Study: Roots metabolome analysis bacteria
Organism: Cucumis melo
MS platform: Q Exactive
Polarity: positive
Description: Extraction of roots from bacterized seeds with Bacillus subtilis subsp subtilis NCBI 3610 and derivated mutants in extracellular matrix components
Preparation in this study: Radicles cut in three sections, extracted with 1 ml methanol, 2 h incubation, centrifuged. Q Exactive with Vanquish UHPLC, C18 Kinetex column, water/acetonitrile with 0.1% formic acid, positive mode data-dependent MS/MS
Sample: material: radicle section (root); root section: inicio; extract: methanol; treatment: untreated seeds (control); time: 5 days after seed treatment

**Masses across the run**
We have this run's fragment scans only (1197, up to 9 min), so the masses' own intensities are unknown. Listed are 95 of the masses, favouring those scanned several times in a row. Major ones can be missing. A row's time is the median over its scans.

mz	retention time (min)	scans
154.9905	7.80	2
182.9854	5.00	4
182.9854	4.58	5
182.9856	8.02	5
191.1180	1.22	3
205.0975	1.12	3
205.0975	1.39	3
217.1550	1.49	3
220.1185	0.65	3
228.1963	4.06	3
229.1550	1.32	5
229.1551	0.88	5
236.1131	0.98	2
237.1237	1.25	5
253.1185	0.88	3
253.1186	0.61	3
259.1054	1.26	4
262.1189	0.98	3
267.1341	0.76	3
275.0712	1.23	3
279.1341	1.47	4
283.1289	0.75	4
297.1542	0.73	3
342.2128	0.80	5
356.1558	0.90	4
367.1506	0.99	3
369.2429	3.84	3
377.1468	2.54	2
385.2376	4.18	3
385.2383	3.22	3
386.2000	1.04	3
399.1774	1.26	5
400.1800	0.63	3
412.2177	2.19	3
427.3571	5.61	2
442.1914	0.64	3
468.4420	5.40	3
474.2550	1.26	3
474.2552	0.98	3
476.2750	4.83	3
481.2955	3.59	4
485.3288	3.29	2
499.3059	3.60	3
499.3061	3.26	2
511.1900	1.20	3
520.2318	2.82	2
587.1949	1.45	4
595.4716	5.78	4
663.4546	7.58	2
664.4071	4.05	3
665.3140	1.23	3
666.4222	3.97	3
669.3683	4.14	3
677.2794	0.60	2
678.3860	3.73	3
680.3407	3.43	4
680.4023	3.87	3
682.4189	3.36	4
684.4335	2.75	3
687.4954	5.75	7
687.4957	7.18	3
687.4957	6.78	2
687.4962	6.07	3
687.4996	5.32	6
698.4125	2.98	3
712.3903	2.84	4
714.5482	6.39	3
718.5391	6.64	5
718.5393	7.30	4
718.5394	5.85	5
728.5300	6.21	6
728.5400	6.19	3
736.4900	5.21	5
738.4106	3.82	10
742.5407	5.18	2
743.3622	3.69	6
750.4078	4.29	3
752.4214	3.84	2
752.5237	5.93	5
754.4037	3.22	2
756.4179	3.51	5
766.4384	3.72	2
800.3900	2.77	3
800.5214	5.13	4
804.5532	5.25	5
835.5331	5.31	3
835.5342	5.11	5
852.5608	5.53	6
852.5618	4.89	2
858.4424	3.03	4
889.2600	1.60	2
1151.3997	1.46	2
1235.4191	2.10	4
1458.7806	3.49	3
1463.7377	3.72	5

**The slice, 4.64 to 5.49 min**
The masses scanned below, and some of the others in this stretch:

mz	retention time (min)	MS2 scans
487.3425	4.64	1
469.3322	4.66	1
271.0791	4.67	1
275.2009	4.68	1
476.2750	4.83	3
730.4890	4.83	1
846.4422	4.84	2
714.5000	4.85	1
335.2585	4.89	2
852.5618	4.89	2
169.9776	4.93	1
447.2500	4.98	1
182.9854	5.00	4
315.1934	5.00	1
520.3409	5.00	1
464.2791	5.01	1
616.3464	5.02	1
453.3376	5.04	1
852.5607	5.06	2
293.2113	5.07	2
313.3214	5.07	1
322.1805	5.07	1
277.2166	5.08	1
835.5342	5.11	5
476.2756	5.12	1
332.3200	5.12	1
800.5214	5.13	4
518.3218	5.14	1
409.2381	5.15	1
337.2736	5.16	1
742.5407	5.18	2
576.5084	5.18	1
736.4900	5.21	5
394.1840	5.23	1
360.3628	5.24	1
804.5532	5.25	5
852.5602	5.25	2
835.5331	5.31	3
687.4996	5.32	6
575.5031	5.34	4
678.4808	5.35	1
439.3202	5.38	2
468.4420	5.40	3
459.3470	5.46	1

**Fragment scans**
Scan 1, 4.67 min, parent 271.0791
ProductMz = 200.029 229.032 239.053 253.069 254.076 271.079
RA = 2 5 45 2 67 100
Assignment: Ion formula probably C16H15O2S+.
Annotated peaks:
- 229.032 = C13H9O2S+ (loss of C3H6)
- 239.053 = C15H11OS+ (loss of CH4O)
- 254.076 = C16H14OS+•
- 271.079 = precursor

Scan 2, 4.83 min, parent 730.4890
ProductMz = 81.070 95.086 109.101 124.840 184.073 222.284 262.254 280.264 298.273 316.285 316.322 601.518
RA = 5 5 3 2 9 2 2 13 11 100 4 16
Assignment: Fragments with one fitting formula: 95.086 C7H11+, 81.070 C6H9+.

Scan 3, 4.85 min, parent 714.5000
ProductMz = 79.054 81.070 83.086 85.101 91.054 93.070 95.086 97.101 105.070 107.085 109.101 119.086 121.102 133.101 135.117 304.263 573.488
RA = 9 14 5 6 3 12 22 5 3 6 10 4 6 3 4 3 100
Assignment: Fragments with one fitting formula: 121.102 C9H13+, 109.101 C8H13+, 107.085 C8H11+, 97.101 C7H13+, 95.086 C7H11+, 93.070 C7H9+, 85.101 C6H13+, 83.086 C6H11+, 81.070 C6H9+, 79.054 C6H7+.

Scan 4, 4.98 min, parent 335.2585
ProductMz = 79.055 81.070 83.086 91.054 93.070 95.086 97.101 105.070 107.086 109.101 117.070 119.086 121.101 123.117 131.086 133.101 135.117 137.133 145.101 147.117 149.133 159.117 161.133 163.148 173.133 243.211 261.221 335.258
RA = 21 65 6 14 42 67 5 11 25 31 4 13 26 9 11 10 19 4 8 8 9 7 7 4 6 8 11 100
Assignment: Ion formula C21H35O3+; adduct and structure open.
Annotated peaks:
- 79.055 = C6H7+
- 81.070 = C6H9+
- 83.086 = C6H11+
- 91.054 = C7H7+
- 93.070 = C7H9+
- 95.086 = C7H11+
- 97.101 = C7H13+
- 105.070 = C8H9+
- 107.086 = C8H11+
- 109.101 = C8H13+
- 117.070 = C9H9+
- 119.086 = C9H11+
- 121.101 = C9H13+
- 123.117 = C9H15+
- 131.086 = C10H11+
- 133.101 = C10H13+
- 135.117 = C10H15+
- 137.133 = C10H17+
- 145.101 = C11H13+
- 147.117 = C11H15+
- 149.133 = C11H17+
- 159.117 = C12H15+
- 161.133 = C12H17+
- 163.148 = C12H19+
- 173.133 = C13H17+
- 243.211 = C18H27+ (loss of C3H8O3)
- 261.221 = C18H29O+ (loss of C3H6O2)
- 335.258 = precursor

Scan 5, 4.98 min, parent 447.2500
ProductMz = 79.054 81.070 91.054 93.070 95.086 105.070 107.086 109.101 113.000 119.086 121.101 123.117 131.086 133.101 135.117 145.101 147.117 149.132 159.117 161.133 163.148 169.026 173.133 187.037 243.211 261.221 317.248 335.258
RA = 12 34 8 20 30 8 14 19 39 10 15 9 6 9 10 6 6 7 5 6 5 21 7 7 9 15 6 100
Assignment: C22H40O7P+; most likely C22H39O7P as [M+H]+. No structure assigned. Class: Glycerophospholipids.
Possible structures for C22H39O7P [M+H]+ (probability):
- CCC=CCC=CCC=CCCCCCCCC(=O)OCC(O)COP(=O)(O)OC (in silico) (11%)
- CCC=CCC=CCC=CCCCCCCCC(=O)OC(CO)COP(=O)(O)OC (in silico) (4%)
- other (85%)
Annotated peaks:
- 79.054 = C6H7+
- 81.070 = C6H9+
- 91.054 = C7H7+
- 93.070 = C7H9+
- 95.086 = C7H11+
- 105.070 = C8H9+
- 107.086 = C8H11+
- 109.101 = C8H13+
- 113.000 = CH6O4P+
- 119.086 = C9H11+
- 121.101 = C9H13+
- 123.117 = C9H15+
- 131.086 = C10H11+
- 133.101 = C10H13+
- 135.117 = C10H15+
- 145.101 = C11H13+
- 147.117 = C11H15+
- 149.132 = C11H17+
- 159.117 = C12H15+
- 161.133 = C12H17+
- 163.148 = C12H19+
- 169.026 = C4H10O5P+
- 173.133 = C13H17+
- 187.037 = C4H12O6P+
- 243.211 = C18H27+
- 261.221 = C18H29O+
- 317.248 = C21H33O2+
- 335.258 = C21H35O3+

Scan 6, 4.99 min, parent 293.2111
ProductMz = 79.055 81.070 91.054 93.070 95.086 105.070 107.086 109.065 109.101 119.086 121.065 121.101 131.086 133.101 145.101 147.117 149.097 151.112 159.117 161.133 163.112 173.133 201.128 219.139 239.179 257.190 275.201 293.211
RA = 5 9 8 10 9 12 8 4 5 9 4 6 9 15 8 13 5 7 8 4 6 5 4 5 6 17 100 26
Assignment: Ion formula C18H29O3+; adduct and structure open.
Annotated peaks:
- 79.055 = C6H7+
- 81.070 = C6H9+
- 91.054 = C7H7+
- 93.070 = C7H9+
- 95.086 = C7H11+
- 105.070 = C8H9+
- 107.086 = C8H11+
- 109.101 = C8H13+
- 119.086 = C9H11+
- 121.065 = C8H9O+
- 121.101 = C9H13+
- 131.086 = C10H11+
- 133.101 = C10H13+
- 145.101 = C11H13+
- 147.117 = C11H15+
- 149.097 = C10H13O+
- 151.112 = C10H15O+
- 159.117 = C12H15+
- 163.112 = C11H15O+
- 173.133 = C13H17+
- 219.139 = C14H19O2+ (loss of C4H10O)
- 239.179 = C18H23+ (loss of 3 H2O)
- 257.190 = C18H25O+ (loss of 2 H2O)
- 275.201 = C18H27O2+ (loss of H2O)
- 293.211 = precursor

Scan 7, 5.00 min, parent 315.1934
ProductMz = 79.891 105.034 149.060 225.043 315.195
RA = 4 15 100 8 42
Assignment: C18H28NaO3+; most likely C18H28O3 as [M+Na]+. No structure assigned. Another ion of the same compound would help confirm this.
Annotated peaks:
- 105.034 = C7H5O+
- 149.060 = C9H9O2+
- 315.195 = precursor

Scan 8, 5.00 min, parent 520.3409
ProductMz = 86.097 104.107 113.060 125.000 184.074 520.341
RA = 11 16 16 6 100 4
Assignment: lysophosphatidylcholine; LPC 18:2; C26H50NO7P; [M+H]+. The chain is known only by its carbons and double bonds.
Annotated peaks:
- 86.097 = C5H12N+
- 104.107 = C5H14NO+
- 113.060 = C6H9O2+
- 125.000 = C2H6O4P+
- 184.074 = C5H15NO4P+
- 520.341 = precursor

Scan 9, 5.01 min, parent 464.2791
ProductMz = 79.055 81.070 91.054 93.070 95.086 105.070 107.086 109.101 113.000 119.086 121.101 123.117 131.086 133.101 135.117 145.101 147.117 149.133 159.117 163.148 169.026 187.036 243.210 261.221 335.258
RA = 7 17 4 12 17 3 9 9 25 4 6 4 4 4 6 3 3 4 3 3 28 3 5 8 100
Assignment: C22H43NO7P+; most likely C22H39O7P as [M+NH4]+. No structure assigned.
Possible structures for C22H39O7P [M+NH4]+ (probability):
- CCC=CCC=CCC=CCCCCCCCC(=O)OCC(O)COP(=O)(O)OC (in silico) (16%)
- CCC=CCC=CCC=CCCCCCCCC(=O)OC(CO)COP(=O)(O)OC (in silico) (3%)
- other (81%)
Annotated peaks:
- 79.055 = C6H7+
- 81.070 = C6H9+
- 93.070 = C7H9+
- 95.086 = C7H11+
- 107.086 = C8H11+
- 109.101 = C8H13+
- 113.000 = CH6O4P+
- 121.101 = C9H13+
- 123.117 = C9H15+
- 135.117 = C10H15+
- 169.026 = C4H10O5P+
- 243.210 = C18H27+
- 261.221 = C18H29O+
- 335.258 = C21H35O3+

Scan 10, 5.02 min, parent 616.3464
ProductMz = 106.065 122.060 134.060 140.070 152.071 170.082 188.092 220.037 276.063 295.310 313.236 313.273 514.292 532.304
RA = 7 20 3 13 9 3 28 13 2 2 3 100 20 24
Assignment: C27H55NO12P+; most likely C27H54NO12P as [M+H]+. No structure assigned. Class: Glycerophospholipids.
Possible structures for C27H54NO12P [M+H]+ (probability):
- CCCCCCCCCCCCCCCC(=O)OCC(O)COP(=O)(O)OCCNCC1(O)OCC(O)C(O)C1O (41%)
- CCCCCCCCCCCCCCCC(=O)OC(CO)COP(=O)(O)OCCNCC1(O)OCC(O)C(O)C1O (13%)
- other (46%)
Annotated peaks:
- 106.065 = C7H8N+
- 122.060 = C7H8NO+
- 140.070 = C7H10NO2+
- 152.071 = C8H10NO2+
- 188.092 = C8H14NO4+
- 220.037 = C7H11NO5P+
- 313.273 = C19H37O3+
- 514.292 = C26H45NO7P+
- 532.304 = C26H47NO8P+

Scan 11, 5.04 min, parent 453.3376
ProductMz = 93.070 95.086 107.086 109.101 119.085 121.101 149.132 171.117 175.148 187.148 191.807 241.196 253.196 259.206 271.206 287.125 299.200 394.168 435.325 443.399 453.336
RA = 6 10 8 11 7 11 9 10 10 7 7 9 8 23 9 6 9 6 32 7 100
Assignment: Ion formula C30H45O3+; adduct and structure open.
Annotated peaks:
- 93.070 = C7H9+
- 95.086 = C7H11+
- 107.086 = C8H11+
- 109.101 = C8H13+
- 119.085 = C9H11+
- 121.101 = C9H13+
- 149.132 = C11H17+
- 171.117 = C13H15+
- 175.148 = C13H19+
- 187.148 = C14H19+
- 241.196 = C18H25+
- 253.196 = C19H25+
- 259.206 = C18H27O+
- 271.206 = C19H27O+
- 299.200 = C20H27O2+
- 435.325 = C30H43O2+ (loss of H2O)
- 453.336 = precursor

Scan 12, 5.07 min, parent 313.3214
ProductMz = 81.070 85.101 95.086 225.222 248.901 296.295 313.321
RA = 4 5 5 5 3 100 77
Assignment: C19H41N2O+; most likely C19H40N2O as [M+H]+. No structure assigned.
Annotated peaks:
- 85.101 = C6H13+
- 95.086 = C7H11+
- 225.222 = C15H29O+ (loss of C4H12N2)
- 296.295 = C19H38NO+ (loss of NH3)
- 313.321 = precursor

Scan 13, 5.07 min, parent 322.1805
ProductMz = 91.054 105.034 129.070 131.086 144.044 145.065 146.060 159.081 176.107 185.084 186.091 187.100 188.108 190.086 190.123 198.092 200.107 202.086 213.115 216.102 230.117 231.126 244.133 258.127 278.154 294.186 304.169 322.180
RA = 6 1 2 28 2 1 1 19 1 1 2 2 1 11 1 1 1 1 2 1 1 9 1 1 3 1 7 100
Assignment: C21H24NO2+; most likely C21H23NO2 as [M+H]+. No structure assigned.
Annotated peaks:
- 91.054 = C7H7+
- 129.070 = C10H9+
- 131.086 = C10H11+
- 144.044 = C9H6NO+
- 146.060 = C9H8NO+
- 159.081 = C11H11O+
- 176.107 = C11H14NO+
- 186.091 = C12H12NO+
- 188.108 = C12H14NO+
- 190.086 = C11H12NO2+
- 216.102 = C13H14NO2+
- 231.126 = C14H17NO2+•
- 278.154 = C19H20NO+ (loss of C2H4O)
- 304.169 = C21H22NO+ (loss of H2O)
- 322.180 = precursor

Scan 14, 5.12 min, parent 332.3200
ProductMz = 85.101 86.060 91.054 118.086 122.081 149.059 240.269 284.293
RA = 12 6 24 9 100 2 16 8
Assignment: Fragments with one fitting formula: 122.081 C4H12NO3+, 118.086 C5H12NO2+, 91.054 C7H7+, 86.060 C4H8NO+, 85.101 C6H13+. Commonly read as 91.054 (benzyl or tropylium), though other structures fit.

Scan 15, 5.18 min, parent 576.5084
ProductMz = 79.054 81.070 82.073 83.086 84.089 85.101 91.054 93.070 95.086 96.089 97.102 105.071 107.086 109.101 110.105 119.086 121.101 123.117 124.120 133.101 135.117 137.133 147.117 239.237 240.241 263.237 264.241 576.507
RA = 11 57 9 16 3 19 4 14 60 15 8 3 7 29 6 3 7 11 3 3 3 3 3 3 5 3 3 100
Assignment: Fragments with one fitting formula: 133.101 C10H13+, 123.117 C9H15+, 121.101 C9H13+, 109.101 C8H13+, 107.086 C8H11+, 105.071 C8H9+, 97.102 C7H13+, 95.086 C7H11+, 93.070 C7H9+, 91.054 C7H7+, 85.101 C6H13+, 83.086 C6H11+, 81.070 C6H9+, 79.054 C6H7+.

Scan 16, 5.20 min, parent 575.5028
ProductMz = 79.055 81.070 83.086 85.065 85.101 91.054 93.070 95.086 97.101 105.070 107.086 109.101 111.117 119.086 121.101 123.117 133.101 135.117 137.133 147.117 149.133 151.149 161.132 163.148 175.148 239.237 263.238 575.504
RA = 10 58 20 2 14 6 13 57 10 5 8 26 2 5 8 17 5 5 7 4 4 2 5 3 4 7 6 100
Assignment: Candidate ion formulas, none certain: C37H67O4+, score 0.73. If C37H67O4+: assigned ions: 263.238 C18H31O+, 239.237 C16H31O+, 175.148 C13H19+, 163.148 C12H19+, 161.132 C12H17+, 151.149 C11H19+, 149.133 C11H17+, 147.117 C11H15+, 137.133 C10H17+, 135.117 C10H15+, 133.101 C10H13+, 123.117 C9H15+, 121.101 C9H13+, 119.086 C9H11+, 111.117 C8H15+, 109.101 C8H13+, 107.086 C8H11+, 105.070 C8H9+, 97.101 C7H13+, 95.086 C7H11+, 93.070 C7H9+, 91.054 C7H7+, 85.101 C6H13+, 85.065 C5H9O+, 83.086 C6H11+, 81.070 C6H9+, 79.055 C6H7+.

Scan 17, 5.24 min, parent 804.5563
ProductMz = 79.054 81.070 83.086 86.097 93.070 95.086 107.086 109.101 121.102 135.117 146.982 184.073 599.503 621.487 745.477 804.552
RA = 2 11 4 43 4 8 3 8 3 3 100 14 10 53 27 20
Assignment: Tentatively the lipid PC 36:4 (C44H80NO8P, [M+Na]+). This scan alone may not settle the call.
Annotated peaks:
- 81.070 = C6H9+
- 86.097 = C5H12N+
- 95.086 = C7H11+
- 109.101 = C8H13+
- 146.982 = C2H5NaO4P+
- 745.477 = C41H71NaO8P+ (loss of C3H9N)
- 804.552 = precursor

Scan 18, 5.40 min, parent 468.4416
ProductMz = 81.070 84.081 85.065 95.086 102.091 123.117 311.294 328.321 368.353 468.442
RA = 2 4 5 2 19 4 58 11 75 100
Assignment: Likely CCCCCCCCCCCCCCCCCC(=O)OCCN1C(C)(C)CC(O)CC1(C)C or a close isomer (C29H57NO3, [M+H]+). Class: Fatty Acyls.
Annotated peaks:
- 84.081 = C5H10N+
- 85.065 = C5H9O+
- 102.091 = C5H12NO+
- 123.117 = C9H15+
- 311.294 = C20H39O2+
- 328.321 = C20H42NO2+
- 368.353 = C23H46NO2+
- 468.442 = precursor

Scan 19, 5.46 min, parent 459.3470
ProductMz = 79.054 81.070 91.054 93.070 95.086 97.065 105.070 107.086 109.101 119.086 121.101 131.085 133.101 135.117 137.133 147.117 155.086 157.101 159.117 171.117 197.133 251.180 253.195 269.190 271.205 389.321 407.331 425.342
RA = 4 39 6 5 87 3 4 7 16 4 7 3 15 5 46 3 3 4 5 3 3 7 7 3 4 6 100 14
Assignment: Ion formula C29H47O4+; adduct and structure open. Class: Steroids and steroid derivatives.
Annotated peaks:
- 81.070 = C6H9+
- 91.054 = C7H7+
- 93.070 = C7H9+
- 95.086 = C7H11+
- 105.070 = C8H9+
- 107.086 = C8H11+
- 109.101 = C8H13+
- 121.101 = C9H13+
- 133.101 = C10H13+
- 135.117 = C10H15+
- 137.133 = C10H17+
- 159.117 = C12H15+
- 251.180 = C19H23+
- 253.195 = C19H25+
- 271.205 = C19H27O+

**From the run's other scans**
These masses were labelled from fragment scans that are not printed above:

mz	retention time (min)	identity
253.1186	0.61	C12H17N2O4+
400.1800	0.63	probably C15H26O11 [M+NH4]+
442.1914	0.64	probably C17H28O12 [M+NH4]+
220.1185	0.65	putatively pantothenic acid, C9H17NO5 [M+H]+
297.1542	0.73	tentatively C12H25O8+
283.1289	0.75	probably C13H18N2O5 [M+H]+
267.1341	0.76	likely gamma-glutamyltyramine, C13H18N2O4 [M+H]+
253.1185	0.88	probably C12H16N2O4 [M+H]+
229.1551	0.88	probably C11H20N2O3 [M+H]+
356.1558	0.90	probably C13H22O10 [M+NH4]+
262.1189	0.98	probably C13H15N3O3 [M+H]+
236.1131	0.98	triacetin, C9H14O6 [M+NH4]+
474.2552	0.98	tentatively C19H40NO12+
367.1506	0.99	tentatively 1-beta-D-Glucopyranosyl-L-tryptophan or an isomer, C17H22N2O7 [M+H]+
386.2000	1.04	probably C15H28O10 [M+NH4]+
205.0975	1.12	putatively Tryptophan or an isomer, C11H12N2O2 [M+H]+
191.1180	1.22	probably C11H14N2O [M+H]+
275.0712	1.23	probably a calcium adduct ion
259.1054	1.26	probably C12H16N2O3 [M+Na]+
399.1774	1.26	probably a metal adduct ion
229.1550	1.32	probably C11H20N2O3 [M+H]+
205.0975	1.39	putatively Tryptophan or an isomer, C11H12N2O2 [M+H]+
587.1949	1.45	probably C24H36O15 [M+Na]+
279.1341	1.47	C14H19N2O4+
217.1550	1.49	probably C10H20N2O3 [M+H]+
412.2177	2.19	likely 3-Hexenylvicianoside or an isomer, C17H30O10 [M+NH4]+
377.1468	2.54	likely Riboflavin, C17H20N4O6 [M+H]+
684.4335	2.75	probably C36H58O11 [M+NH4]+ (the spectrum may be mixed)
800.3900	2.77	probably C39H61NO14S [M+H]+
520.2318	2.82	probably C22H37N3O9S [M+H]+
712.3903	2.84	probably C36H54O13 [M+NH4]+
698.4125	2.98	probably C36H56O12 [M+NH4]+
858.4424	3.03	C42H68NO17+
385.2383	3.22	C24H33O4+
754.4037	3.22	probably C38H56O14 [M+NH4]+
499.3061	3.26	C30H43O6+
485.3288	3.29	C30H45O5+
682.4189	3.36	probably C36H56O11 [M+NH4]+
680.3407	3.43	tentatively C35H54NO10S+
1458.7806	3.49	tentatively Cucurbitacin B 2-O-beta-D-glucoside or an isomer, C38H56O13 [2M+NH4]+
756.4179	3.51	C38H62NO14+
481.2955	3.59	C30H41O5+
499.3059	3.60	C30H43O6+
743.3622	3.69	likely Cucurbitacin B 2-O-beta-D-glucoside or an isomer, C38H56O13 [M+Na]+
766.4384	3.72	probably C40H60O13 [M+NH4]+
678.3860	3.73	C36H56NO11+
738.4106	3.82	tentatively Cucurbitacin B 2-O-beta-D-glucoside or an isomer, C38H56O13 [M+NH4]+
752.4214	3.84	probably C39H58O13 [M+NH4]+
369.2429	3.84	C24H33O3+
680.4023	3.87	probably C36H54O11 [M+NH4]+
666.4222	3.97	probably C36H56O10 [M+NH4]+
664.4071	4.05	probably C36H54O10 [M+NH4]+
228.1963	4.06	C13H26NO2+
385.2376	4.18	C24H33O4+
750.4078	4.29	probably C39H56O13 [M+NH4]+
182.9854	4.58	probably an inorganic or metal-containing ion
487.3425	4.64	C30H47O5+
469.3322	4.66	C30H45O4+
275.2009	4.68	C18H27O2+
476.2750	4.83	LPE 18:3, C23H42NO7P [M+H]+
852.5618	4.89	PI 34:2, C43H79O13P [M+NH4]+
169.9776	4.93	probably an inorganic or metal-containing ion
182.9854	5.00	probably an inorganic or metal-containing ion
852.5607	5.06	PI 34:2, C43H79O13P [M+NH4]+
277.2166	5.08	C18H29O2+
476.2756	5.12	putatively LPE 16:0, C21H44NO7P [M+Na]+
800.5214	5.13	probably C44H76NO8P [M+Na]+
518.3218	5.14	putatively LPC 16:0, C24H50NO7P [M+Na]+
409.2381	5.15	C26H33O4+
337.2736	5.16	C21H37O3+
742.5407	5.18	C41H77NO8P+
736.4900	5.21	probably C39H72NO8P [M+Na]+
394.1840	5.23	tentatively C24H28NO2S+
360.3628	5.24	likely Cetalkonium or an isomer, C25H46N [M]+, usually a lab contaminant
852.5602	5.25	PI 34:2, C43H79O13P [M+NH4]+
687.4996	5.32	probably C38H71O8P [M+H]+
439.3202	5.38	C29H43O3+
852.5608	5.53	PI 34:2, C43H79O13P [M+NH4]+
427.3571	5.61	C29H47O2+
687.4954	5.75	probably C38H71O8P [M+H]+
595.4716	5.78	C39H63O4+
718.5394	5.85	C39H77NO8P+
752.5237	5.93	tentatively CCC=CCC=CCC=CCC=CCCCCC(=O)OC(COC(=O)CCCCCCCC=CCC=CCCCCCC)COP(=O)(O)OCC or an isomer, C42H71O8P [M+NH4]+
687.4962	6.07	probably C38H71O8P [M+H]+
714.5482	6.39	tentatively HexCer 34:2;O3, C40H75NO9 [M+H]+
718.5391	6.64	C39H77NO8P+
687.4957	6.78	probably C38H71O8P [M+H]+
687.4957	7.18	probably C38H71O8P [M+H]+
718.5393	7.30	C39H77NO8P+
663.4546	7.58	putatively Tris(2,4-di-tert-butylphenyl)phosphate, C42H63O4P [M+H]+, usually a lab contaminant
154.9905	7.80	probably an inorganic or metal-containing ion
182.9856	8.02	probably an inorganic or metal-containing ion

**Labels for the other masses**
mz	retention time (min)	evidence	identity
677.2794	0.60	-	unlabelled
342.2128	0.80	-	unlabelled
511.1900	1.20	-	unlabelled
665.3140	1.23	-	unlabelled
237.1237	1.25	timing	probably [M+H]+ of the molecule that gives 259.1054 (C12H16N2O3)
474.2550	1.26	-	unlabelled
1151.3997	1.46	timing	probably [2M+Na]+ of the molecule that gives 587.1949 (C24H36O15)
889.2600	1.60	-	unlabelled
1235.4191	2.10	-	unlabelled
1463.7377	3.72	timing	probably [2M+Na]+ of the molecule that gives 743.3622 (likely Cucurbitacin B 2-O-beta-D-glucoside or an isomer)
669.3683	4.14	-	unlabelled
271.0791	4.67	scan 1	tentatively C16H15O2S+
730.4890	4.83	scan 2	unlabelled
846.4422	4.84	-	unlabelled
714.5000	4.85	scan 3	unlabelled
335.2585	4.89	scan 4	C21H35O3+
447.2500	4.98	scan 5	probably C22H39O7P [M+H]+
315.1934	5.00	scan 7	probably C18H28O3 [M+Na]+
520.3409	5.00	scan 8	LPC 18:2, C26H50NO7P [M+H]+
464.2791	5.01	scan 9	probably C22H39O7P [M+NH4]+
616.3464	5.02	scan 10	probably C27H54NO12P [M+H]+
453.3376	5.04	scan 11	C30H45O3+
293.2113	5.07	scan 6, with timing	probably [M+H]+ of the molecule that gives 315.1934 (C18H28O3)
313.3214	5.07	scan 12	probably C19H40N2O [M+H]+
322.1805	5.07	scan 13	probably C21H23NO2 [M+H]+
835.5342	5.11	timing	probably [M+H]+ of the molecule that gives 852.5607 (PI 34:2)
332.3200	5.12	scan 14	unlabelled
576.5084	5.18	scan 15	unlabelled
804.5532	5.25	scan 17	tentatively PC 36:4, C44H80NO8P [M+Na]+
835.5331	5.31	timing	probably [M+H]+ of the molecule that gives 852.5602 (PI 34:2)
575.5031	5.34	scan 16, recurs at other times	unlabelled (perhaps background, or a peak's tail)
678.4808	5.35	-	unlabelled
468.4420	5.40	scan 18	likely CCCCCCCCCCCCCCCCCC(=O)OCCN1C(C)(C)CC(O)CC1(C)C or an isomer, C29H57NO3 [M+H]+, usually a lab contaminant
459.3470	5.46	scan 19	C29H47O4+
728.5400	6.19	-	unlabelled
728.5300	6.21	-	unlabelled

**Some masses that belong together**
- At 1.26 min, 2 masses probably come from one molecule, C12H16N2O3: 259.1054 [M+Na]+ and 237.1237 [M+H]+.
- At 1.45 min, 2 masses probably come from one molecule, C24H36O15: 587.1949 [M+Na]+ and 1151.3997 [2M+Na]+.
- At 3.69 min, 2 masses probably come from one molecule, likely Cucurbitacin B 2-O-beta-D-glucoside or an isomer (C38H56O13): 743.3622 [M+Na]+ and 1463.7377 [2M+Na]+.
- At 5.00 min, 2 masses probably come from one molecule, C18H28O3: 315.1934 [M+Na]+ and 293.2113 [M+H]+.
- At 5.06 min, 2 masses probably come from one molecule, PI 34:2 (C43H79O13P): 852.5607 [M+NH4]+ and 835.5342 [M+H]+.
- At 5.25 min, 2 masses probably come from one molecule, PI 34:2 (C43H79O13P): 852.5602 [M+NH4]+ and 835.5331 [M+H]+.